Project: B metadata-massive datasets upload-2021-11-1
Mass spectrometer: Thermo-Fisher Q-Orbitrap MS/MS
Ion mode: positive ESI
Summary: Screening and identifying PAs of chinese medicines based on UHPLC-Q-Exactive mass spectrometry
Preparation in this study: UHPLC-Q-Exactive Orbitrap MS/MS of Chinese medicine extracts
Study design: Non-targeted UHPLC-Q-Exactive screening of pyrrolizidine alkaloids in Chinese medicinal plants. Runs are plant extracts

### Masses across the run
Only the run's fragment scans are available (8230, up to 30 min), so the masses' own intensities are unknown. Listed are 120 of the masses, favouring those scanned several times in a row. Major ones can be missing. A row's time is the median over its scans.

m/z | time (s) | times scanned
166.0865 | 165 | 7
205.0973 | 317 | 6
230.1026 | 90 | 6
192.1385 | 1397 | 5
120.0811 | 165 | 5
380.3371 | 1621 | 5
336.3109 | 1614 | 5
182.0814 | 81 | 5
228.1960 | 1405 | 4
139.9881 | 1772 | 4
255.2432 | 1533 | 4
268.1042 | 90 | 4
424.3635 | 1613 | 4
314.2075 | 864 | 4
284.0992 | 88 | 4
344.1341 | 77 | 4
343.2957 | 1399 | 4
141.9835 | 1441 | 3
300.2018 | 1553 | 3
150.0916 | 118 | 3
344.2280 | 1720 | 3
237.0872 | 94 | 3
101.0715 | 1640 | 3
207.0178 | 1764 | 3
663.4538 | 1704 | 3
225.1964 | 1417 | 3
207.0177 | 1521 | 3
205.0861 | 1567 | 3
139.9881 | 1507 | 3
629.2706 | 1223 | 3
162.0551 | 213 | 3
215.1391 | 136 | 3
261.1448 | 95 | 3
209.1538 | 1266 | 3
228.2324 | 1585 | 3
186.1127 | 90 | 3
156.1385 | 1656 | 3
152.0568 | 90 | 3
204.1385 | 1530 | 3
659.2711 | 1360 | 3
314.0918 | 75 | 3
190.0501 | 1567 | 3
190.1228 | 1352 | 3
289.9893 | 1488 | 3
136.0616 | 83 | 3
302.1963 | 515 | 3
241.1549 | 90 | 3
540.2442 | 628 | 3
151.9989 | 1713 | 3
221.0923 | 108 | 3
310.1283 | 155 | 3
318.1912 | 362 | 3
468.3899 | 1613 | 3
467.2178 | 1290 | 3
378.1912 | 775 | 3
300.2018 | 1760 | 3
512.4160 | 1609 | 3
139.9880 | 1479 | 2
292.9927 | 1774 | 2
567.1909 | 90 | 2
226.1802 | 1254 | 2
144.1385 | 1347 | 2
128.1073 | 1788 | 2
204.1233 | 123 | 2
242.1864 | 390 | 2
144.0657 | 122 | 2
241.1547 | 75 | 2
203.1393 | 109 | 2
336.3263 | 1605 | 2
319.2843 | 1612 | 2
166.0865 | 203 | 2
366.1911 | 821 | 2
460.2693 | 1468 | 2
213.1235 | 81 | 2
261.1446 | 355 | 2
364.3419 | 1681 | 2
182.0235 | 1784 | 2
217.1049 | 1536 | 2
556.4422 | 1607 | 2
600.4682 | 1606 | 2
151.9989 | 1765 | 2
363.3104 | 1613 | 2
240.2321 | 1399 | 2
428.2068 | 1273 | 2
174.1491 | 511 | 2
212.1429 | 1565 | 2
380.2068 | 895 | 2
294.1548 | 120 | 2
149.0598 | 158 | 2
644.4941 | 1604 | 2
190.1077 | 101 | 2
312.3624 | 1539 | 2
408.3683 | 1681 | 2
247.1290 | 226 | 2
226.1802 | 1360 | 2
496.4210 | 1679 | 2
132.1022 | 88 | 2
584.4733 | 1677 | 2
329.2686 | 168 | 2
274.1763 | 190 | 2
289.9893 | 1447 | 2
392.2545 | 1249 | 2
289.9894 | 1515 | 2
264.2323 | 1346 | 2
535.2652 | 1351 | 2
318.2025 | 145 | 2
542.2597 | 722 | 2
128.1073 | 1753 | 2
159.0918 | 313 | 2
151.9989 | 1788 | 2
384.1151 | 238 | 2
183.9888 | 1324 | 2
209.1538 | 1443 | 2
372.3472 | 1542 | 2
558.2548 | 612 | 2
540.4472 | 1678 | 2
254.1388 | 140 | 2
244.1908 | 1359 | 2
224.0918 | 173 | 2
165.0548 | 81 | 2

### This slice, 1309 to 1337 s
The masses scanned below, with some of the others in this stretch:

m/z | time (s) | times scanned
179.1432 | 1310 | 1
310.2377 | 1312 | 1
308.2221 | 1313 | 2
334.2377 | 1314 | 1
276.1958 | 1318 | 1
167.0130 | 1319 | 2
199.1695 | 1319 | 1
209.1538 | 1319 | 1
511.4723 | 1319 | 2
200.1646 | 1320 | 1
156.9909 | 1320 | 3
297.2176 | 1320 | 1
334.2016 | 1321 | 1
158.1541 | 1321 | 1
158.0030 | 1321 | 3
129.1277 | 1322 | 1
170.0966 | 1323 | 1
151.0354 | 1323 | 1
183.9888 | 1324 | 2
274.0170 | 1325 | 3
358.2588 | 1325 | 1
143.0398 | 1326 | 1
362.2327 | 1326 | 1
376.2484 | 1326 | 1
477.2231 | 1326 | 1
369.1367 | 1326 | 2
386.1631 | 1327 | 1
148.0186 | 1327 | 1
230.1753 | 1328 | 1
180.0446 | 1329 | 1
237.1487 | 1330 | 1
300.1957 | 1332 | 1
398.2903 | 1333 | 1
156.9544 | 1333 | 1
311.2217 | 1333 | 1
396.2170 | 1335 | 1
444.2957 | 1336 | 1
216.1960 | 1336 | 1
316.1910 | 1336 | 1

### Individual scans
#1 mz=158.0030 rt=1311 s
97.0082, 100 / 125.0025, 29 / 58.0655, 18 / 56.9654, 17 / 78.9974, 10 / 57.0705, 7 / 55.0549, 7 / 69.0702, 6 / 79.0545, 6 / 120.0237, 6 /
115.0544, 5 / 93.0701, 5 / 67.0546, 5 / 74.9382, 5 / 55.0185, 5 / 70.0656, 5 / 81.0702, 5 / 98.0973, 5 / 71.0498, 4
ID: No confident formula. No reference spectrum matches.

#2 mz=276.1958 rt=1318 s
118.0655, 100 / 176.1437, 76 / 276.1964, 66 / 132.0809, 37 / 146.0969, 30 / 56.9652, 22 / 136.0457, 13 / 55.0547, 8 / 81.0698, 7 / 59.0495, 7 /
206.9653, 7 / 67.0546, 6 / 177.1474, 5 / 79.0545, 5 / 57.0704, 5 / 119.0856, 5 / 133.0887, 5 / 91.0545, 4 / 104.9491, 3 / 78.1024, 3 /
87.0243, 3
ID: Composition C17H26NO2+; not identified further. (p = 0.99).
Peaks:
  55.0547 = C4H7+
  57.0704 = C4H9+
  59.0495 = C3H7O+
  67.0546 = C5H7+
  79.0545 = C6H7+ (C11H19NO2 lost)
  81.0698 = C6H9+ (C11H17NO2 lost)
  91.0545 = C7H7+ (C10H19NO2 lost)
  118.0655 = C8H8N+ (C9H18O2 lost)
  119.0856 = C9H11+ (C8H15NO2 lost)
  132.0809 = C9H10N+ (C8H16O2 lost)
  146.0969 = C10H12N+ (C7H14O2 lost)
  176.1437 = C12H18N+ (C5H8O2 lost)
  276.1964 = precursor

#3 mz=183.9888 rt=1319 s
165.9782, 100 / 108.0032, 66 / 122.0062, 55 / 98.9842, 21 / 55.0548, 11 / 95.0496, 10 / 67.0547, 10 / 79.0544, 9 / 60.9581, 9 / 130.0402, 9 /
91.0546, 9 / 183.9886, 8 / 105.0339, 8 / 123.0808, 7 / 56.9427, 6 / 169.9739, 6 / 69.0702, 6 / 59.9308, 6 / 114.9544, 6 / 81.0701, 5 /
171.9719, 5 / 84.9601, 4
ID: C7H6NOS2+; most likely C7H5NOS2 as [M+H]+. No structure assigned. (p = 0.96).
Peaks:
  105.0339 = C7H5O+ (HNS2 lost)
  108.0032 = C6H4S+•
  122.0062 = C6H4NS+ (CH2OS lost)
  165.9782 = C7H4NS2+ (H2O lost)
  169.9739 = C6H4NOS2+ (CH2 lost)
  183.9886 = precursor
Structure candidates for C7H5NOS2 [M+H]+, most likely first:
  35% 2-hydroxysulfanyl-1,3-benzothiazole, OSc1nc2ccccc2s1
  8% N-(1,2-benzodithiol-3-ylidene)hydroxylamine, ON=c1ssc2ccccc12
  57% none of these

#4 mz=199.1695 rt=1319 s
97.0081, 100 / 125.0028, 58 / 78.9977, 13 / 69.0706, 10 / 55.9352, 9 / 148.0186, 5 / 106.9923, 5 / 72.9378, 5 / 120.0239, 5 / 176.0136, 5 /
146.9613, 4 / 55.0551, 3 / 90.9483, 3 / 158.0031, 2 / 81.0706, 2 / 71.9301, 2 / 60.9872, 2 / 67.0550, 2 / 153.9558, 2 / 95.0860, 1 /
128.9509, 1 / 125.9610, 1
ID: Ion formula probably C12H23O2+. This spectrum alone may not be enough to confirm it. Much of the strong signal is not assigned to this ion.

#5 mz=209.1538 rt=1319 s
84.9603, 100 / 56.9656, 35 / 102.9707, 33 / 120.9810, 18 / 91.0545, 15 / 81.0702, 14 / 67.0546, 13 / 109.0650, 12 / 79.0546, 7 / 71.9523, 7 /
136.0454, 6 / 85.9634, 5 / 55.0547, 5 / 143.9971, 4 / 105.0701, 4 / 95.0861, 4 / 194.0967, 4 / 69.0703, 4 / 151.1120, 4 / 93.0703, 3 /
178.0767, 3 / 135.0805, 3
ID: Ion formula probably C13H21O2+. This spectrum alone may not be enough to confirm it. Much of the strong signal is not assigned to this ion.

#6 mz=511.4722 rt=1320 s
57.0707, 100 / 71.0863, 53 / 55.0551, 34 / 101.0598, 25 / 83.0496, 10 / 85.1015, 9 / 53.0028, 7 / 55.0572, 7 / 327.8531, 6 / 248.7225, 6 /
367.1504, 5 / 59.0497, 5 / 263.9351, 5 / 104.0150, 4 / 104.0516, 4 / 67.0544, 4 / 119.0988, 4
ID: Ion formula probably C32H63O4+. (p = 0.75). Likely class: Fatty Acyls.
Peaks:
  53.0028 = C3HO+
  55.0551 = C4H7+
  57.0707 = C4H9+
  59.0497 = C3H7O+
  67.0544 = C5H7+
  71.0863 = C5H11+
  83.0496 = C5H7O+
  85.1015 = C6H13+
  101.0598 = C5H9O2+

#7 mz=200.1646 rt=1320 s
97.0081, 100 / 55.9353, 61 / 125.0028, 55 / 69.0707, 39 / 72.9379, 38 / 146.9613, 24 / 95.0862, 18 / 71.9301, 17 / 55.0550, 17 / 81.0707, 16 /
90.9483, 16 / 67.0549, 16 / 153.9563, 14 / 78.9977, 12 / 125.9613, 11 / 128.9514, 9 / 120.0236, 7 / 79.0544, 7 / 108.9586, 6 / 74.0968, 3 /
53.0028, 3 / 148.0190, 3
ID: Composition C11H22NO2+; not identified further. Much of the strong signal is not assigned to this ion.

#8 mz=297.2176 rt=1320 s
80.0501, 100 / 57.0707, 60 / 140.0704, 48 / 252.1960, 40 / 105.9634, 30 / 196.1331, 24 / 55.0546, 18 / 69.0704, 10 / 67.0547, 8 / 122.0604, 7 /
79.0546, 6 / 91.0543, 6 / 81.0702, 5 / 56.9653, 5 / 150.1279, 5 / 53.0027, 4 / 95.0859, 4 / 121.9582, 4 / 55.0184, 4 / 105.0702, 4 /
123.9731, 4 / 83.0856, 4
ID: Mass differences fit CH3NO to 252.1960. Fragments with one fitting formula: 122.0604 C7H8NO+, 91.0543 C7H7+, 81.0702 C6H9+, 80.0501 C5H6N+, 79.0546 C6H7+, 69.0704 C5H9+, 67.0547 C5H7+, 55.0546 C4H7+. No confident formula. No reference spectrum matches.

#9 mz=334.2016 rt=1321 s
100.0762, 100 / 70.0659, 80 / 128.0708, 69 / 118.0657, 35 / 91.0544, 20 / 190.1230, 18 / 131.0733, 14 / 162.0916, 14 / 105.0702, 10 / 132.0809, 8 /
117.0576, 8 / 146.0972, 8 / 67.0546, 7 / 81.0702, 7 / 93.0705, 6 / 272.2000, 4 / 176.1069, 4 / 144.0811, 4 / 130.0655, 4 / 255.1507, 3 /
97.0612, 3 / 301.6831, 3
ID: C19H28NO4+; most likely C19H27NO4 as [M+H]+. No structure assigned. (p = 0.83).
Peaks:
  67.0546 = C5H7+
  70.0659 = C4H8N+
  81.0702 = C6H9+
  91.0544 = C7H7+
  93.0705 = C7H9+
  100.0762 = C5H10NO+
  105.0702 = C8H9+
  118.0657 = C8H8N+
  128.0708 = C6H10NO2+
  130.0655 = C9H8N+
  131.0733 = C9H9N+•
  132.0809 = C9H10N+
  144.0811 = C10H10N+ (C9H18O4 lost)
  146.0972 = C10H12N+ (C9H16O4 lost)
  162.0916 = C10H12NO+ (C9H16O3 lost)
  176.1069 = C11H14NO+ (C8H14O3 lost)
  190.1230 = C12H16NO+ (C7H12O3 lost)
Structure candidates for C19H27NO4 [M+H]+, most likely first:
  5% C=C1CCC2C(CN3CCOCC3)C(=O)OC2C2C1CC1OC12C
  5% CC1=CCC23OC2(C)CCC2C(CN4CCOCC4)C(=O)OC2C13
  4% CC1=C2CC3OC3(C)C2C2OC(=O)C(CN3CCOCC3)C2CC1
  86% none of these

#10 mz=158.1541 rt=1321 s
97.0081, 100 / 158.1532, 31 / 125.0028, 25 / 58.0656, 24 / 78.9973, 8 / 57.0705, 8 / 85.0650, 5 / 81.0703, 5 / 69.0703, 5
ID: Ion formula probably C9H20NO+. This spectrum alone may not be enough to confirm it. Much of the strong signal is not assigned to this ion.

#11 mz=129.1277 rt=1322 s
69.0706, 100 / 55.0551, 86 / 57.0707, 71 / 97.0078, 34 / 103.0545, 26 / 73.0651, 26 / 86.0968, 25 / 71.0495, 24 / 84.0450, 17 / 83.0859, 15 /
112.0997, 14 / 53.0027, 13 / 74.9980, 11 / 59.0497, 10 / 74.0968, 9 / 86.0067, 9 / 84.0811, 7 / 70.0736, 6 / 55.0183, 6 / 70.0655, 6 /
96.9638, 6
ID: Mass differences fit C2H6O to 83.0859, C4H8 to 73.0651. Fragments with one fitting formula: 86.0968 C5H12N+, 84.0811 C5H10N+, 83.0859 C6H11+, 74.0968 C4H12N+, 73.0651 C4H9O+, 71.0495 C4H7O+, 70.0655 C4H8N+, 59.0497 C3H7O+. Possible markers: 86.0968 (leucine or isoleucine immonium). No confident formula. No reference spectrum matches.

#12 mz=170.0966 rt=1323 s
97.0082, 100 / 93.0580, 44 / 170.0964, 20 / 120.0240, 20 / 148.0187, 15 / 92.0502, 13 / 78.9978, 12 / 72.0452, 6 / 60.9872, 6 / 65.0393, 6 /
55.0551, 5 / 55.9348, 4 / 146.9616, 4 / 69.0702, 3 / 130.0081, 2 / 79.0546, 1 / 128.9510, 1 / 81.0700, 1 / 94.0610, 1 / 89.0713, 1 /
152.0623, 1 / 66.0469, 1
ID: Composition C12H12N+; not identified further.

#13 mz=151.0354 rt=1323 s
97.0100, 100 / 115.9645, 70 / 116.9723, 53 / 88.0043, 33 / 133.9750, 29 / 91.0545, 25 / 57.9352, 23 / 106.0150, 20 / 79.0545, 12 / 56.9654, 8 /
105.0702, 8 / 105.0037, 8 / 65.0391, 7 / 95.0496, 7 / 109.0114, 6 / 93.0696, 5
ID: Mass differences fit CH3NO to 106.0150. Fragments with one fitting formula: 95.0496 C6H7O+, 79.0545 C6H7+, 65.0391 C5H5+. No confident formula. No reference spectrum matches.

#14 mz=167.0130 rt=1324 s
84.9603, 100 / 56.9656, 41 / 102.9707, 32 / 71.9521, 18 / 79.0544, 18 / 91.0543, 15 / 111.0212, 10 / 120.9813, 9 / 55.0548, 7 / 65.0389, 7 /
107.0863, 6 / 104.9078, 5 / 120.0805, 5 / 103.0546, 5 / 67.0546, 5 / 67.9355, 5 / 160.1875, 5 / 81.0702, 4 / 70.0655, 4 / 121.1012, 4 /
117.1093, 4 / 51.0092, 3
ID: Likely calcium adduct ion: CaC5H7N2O2+. (p = 0.75)

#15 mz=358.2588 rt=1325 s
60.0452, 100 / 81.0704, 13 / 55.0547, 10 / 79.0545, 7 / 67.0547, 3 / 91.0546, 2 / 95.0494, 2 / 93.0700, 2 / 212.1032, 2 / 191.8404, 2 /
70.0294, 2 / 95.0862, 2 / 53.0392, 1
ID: C19H36NO5+; most likely C19H35NO5 as [M+H]+. No structure assigned. (p = 0.94).
Peaks:
  55.0547 = C4H7+
  60.0452 = C2H6NO+
  79.0545 = C6H7+
  81.0704 = C6H9+

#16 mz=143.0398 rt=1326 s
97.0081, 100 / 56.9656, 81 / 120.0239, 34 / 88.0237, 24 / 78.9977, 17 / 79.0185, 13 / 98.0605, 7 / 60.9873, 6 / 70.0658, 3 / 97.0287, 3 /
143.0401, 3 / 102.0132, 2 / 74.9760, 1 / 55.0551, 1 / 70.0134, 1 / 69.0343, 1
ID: Fragments with one fitting formula: 98.0605 C5H8NO+. No confident formula. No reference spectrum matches.

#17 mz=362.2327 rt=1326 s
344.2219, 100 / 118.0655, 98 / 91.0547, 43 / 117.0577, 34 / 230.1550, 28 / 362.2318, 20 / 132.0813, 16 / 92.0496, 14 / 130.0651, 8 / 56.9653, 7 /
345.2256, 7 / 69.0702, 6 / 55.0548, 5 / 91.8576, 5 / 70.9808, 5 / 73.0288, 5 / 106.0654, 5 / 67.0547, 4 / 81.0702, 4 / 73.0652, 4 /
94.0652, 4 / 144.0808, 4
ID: Composition C21H32NO4+; not identified further. (p = 0.98).
Peaks:
  55.0548 = C4H7+
  67.0547 = C5H7+
  69.0702 = C5H9+
  73.0288 = C3H5O2+
  73.0652 = C4H9O+
  81.0702 = C6H9+
  91.0547 = C7H7+
  92.0496 = C6H6N+
  106.0654 = C7H8N+
  117.0577 = C8H7N+•
  118.0655 = C8H8N+
  130.0651 = C9H8N+
  132.0813 = C9H10N+
  230.1550 = C15H20NO+ (C6H12O3 lost)
  344.2219 = C21H30NO3+ (H2O lost)
  362.2318 = precursor

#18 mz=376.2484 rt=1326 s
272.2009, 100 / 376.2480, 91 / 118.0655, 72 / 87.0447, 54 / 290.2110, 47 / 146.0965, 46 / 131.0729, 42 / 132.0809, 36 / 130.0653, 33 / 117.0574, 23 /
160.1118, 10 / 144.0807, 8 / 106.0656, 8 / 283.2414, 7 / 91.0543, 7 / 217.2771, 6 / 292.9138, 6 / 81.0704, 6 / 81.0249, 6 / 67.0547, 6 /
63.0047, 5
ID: Composition C22H34NO4+; not identified further. (p = 0.92).
Peaks:
  67.0547 = C5H7+
  81.0704 = C6H9+
  87.0447 = C4H7O2+
  91.0543 = C7H7+
  106.0656 = C7H8N+
  117.0574 = C8H7N+•
  118.0655 = C8H8N+
  130.0653 = C9H8N+
  131.0729 = C9H9N+•
  132.0809 = C9H10N+
  144.0807 = C10H10N+
  146.0965 = C10H12N+
  160.1118 = C11H14N+
  272.2009 = C18H26NO+ (C4H8O3 lost)
  376.2480 = precursor

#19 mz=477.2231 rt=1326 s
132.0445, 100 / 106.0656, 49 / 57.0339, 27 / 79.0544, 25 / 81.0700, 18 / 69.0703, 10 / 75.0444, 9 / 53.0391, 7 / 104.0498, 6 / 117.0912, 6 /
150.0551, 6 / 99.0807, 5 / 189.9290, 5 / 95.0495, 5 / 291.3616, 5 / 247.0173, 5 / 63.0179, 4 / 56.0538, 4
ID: Candidate ion formulas, none certain: C24H33N2O8+ 0.68. Assuming C24H33N2O8+: peaks explained: 150.0551 C8H8NO2+, 132.0445 C8H6NO+, 117.0912 C6H13O2+, 106.0656 C7H8N+, 104.0498 C7H6N+, 99.0807 C6H11O+, 95.0495 C6H7O+, 81.0700 C6H9+, 79.0544 C6H7+, 75.0444 C3H7O2+, 69.0703 C5H9+, 57.0339 C3H5O+, 53.0391 C4H5+. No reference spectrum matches.

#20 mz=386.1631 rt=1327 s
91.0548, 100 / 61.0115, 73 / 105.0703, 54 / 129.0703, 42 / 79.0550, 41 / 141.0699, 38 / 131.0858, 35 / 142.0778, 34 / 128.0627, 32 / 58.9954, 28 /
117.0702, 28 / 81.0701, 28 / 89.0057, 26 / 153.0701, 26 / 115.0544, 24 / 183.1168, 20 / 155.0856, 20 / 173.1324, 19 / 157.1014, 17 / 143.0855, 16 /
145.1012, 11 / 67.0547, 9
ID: Ion formula probably C18H28NO6S+. This ion alone may not settle the call. (p = 0.75).
Peaks:
  58.9954 = C2H3S+
  61.0115 = C2H5S+
  67.0547 = C5H7+
  79.0550 = C6H7+
  81.0701 = C6H9+
  89.0057 = C3H5OS+
  91.0548 = C7H7+
  105.0703 = C8H9+
  115.0544 = C9H7+
  117.0702 = C9H9+
  128.0627 = C10H8+•
  129.0703 = C10H9+
  131.0858 = C10H11+
  141.0699 = C11H9+
  142.0778 = C11H10+•
  143.0855 = C11H11+
  145.1012 = C11H13+
  153.0701 = C12H9+
  155.0856 = C12H11+
  157.1014 = C12H13+
  173.1324 = C13H17+
  183.1168 = C14H15+

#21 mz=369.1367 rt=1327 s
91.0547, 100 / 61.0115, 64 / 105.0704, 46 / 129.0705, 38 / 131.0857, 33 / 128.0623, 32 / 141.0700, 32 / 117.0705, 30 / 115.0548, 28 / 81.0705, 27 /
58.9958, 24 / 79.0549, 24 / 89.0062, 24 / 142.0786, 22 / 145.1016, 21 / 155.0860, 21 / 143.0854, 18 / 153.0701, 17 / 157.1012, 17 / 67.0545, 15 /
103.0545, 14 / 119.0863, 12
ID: C18H25O6S+; most likely C18H24O6S as [M+H]+. No structure assigned. (p = 0.78).
Peaks:
  58.9958 = C2H3S+
  61.0115 = C2H5S+
  67.0545 = C5H7+
  79.0549 = C6H7+
  81.0705 = C6H9+
  89.0062 = C3H5OS+
  91.0547 = C7H7+
  103.0545 = C8H7+
  105.0704 = C8H9+
  115.0548 = C9H7+
  117.0705 = C9H9+
  119.0863 = C9H11+
  128.0623 = C10H8+•
  129.0705 = C10H9+
  131.0857 = C10H11+
  141.0700 = C11H9+
  142.0786 = C11H10+•
  143.0854 = C11H11+
  145.1016 = C11H13+
  153.0701 = C12H9+
  155.0860 = C12H11+
  157.1012 = C12H13+

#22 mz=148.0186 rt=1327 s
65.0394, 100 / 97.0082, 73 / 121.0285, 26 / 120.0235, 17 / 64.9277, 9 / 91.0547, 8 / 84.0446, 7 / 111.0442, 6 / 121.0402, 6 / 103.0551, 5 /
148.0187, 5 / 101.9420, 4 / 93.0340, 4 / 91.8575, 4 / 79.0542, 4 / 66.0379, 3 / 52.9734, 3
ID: Ion formula probably C11H2N+. May be an in-source fragment. Much of the strong signal is not assigned to this ion.

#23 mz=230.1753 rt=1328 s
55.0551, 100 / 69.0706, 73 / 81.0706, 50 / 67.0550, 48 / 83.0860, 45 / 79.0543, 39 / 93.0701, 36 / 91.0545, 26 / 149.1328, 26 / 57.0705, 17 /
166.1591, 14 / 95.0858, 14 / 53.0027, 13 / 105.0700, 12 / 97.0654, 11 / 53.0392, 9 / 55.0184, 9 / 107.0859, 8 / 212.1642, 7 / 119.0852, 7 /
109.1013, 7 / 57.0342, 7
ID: Composition C12H24NO3+; not identified further. (p = 1.00).
Peaks:
  53.0027 = C3HO+
  53.0392 = C4H5+ (C8H19NO3 lost)
  55.0184 = C3H3O+ (C9H21NO2 lost)
  55.0551 = C4H7+ (C8H17NO3 lost)
  57.0342 = C3H5O+ (C9H19NO2 lost)
  57.0705 = C4H9+ (C8H15NO3 lost)
  67.0550 = C5H7+ (C7H17NO3 lost)
  69.0706 = C5H9+ (C7H15NO3 lost)
  79.0543 = C6H7+
  81.0706 = C6H9+ (C6H15NO3 lost)
  83.0860 = C6H11+ (C6H13NO3 lost)
  91.0545 = C7H7+
  93.0701 = C7H9+
  95.0858 = C7H11+ (C5H13NO3 lost)
  97.0654 = C6H9O+ (C6H15NO2 lost)
  105.0700 = C8H9+
  107.0859 = C8H11+
  109.1013 = C8H13+ (C4H11NO3 lost)
  119.0852 = C9H11+
  149.1328 = C11H17+
  166.1591 = C11H20N+ (CH2O2 + H2O lost)
  212.1642 = C12H22NO2+ (H2O lost)

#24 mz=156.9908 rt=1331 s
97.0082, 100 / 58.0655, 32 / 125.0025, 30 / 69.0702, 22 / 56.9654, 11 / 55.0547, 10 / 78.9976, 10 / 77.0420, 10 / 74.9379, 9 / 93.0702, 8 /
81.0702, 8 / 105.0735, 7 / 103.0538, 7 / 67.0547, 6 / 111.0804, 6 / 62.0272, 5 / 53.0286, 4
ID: No confident formula. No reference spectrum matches.

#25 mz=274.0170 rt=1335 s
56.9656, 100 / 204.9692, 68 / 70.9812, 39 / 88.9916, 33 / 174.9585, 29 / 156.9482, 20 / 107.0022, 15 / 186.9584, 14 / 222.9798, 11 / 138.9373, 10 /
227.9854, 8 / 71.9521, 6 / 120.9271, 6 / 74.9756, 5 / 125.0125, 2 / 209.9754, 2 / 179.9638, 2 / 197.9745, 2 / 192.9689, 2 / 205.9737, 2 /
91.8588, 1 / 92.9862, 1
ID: Likely inorganic or metal-containing ion. (p = 0.80)

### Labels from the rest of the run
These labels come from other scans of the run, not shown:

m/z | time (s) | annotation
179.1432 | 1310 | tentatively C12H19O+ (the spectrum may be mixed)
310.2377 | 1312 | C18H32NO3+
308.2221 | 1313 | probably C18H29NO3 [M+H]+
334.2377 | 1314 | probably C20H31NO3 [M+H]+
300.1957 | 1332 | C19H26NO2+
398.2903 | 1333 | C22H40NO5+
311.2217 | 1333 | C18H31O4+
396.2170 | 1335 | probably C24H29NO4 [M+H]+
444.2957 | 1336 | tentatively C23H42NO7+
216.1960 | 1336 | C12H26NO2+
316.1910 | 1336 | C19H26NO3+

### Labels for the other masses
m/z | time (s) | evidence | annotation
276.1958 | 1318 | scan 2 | C17H26NO2+
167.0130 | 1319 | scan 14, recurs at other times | probably a calcium adduct ion (perhaps background, or a peak's tail)
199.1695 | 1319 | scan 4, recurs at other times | tentatively C12H23O2+ (the spectrum may be mixed) (perhaps background, or a peak's tail)
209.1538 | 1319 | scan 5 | tentatively C13H21O2+ (the spectrum may be mixed)
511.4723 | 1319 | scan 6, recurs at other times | tentatively C32H63O4+ (perhaps background, or a peak's tail)
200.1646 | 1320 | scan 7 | probably C11H22NO2+ (the spectrum may be mixed)
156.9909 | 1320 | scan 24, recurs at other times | unknown (perhaps background, or a peak's tail)
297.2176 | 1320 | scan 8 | unknown
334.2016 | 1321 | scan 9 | probably C19H27NO4 [M+H]+
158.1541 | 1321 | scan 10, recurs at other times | tentatively C9H20NO+ (the spectrum may be mixed) (perhaps background, or a peak's tail)
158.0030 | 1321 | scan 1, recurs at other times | unknown (perhaps background, or a peak's tail)
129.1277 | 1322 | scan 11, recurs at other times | unknown (perhaps background, or a peak's tail)
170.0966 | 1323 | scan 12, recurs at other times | probably C12H12N+ (perhaps background, or a peak's tail)
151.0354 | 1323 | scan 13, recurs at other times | unknown (perhaps background, or a peak's tail)
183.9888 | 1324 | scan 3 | probably C7H5NOS2 [M+H]+
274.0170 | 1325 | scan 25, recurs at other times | probably an inorganic or metal-containing ion (perhaps background, or a peak's tail)
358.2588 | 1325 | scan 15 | probably C19H35NO5 [M+H]+
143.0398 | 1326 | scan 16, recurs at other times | unknown (perhaps background, or a peak's tail)
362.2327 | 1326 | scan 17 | C21H32NO4+
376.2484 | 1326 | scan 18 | C22H34NO4+
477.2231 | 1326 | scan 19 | unknown
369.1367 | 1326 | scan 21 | probably C18H24O6S [M+H]+
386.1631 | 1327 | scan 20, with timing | probably [M+NH4]+ of the molecule that gives 369.1367 (C18H24O6S)
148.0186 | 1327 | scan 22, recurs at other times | tentatively C11H2N+ (the spectrum may be mixed) (perhaps background, or a peak's tail)
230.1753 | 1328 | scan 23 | C12H24NO3+
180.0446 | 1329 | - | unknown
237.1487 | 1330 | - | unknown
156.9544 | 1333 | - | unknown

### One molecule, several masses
- At 1326 s, 2 masses probably come from one molecule, C18H24O6S: 369.1367 [M+H]+ and 386.1631 [M+NH4]+.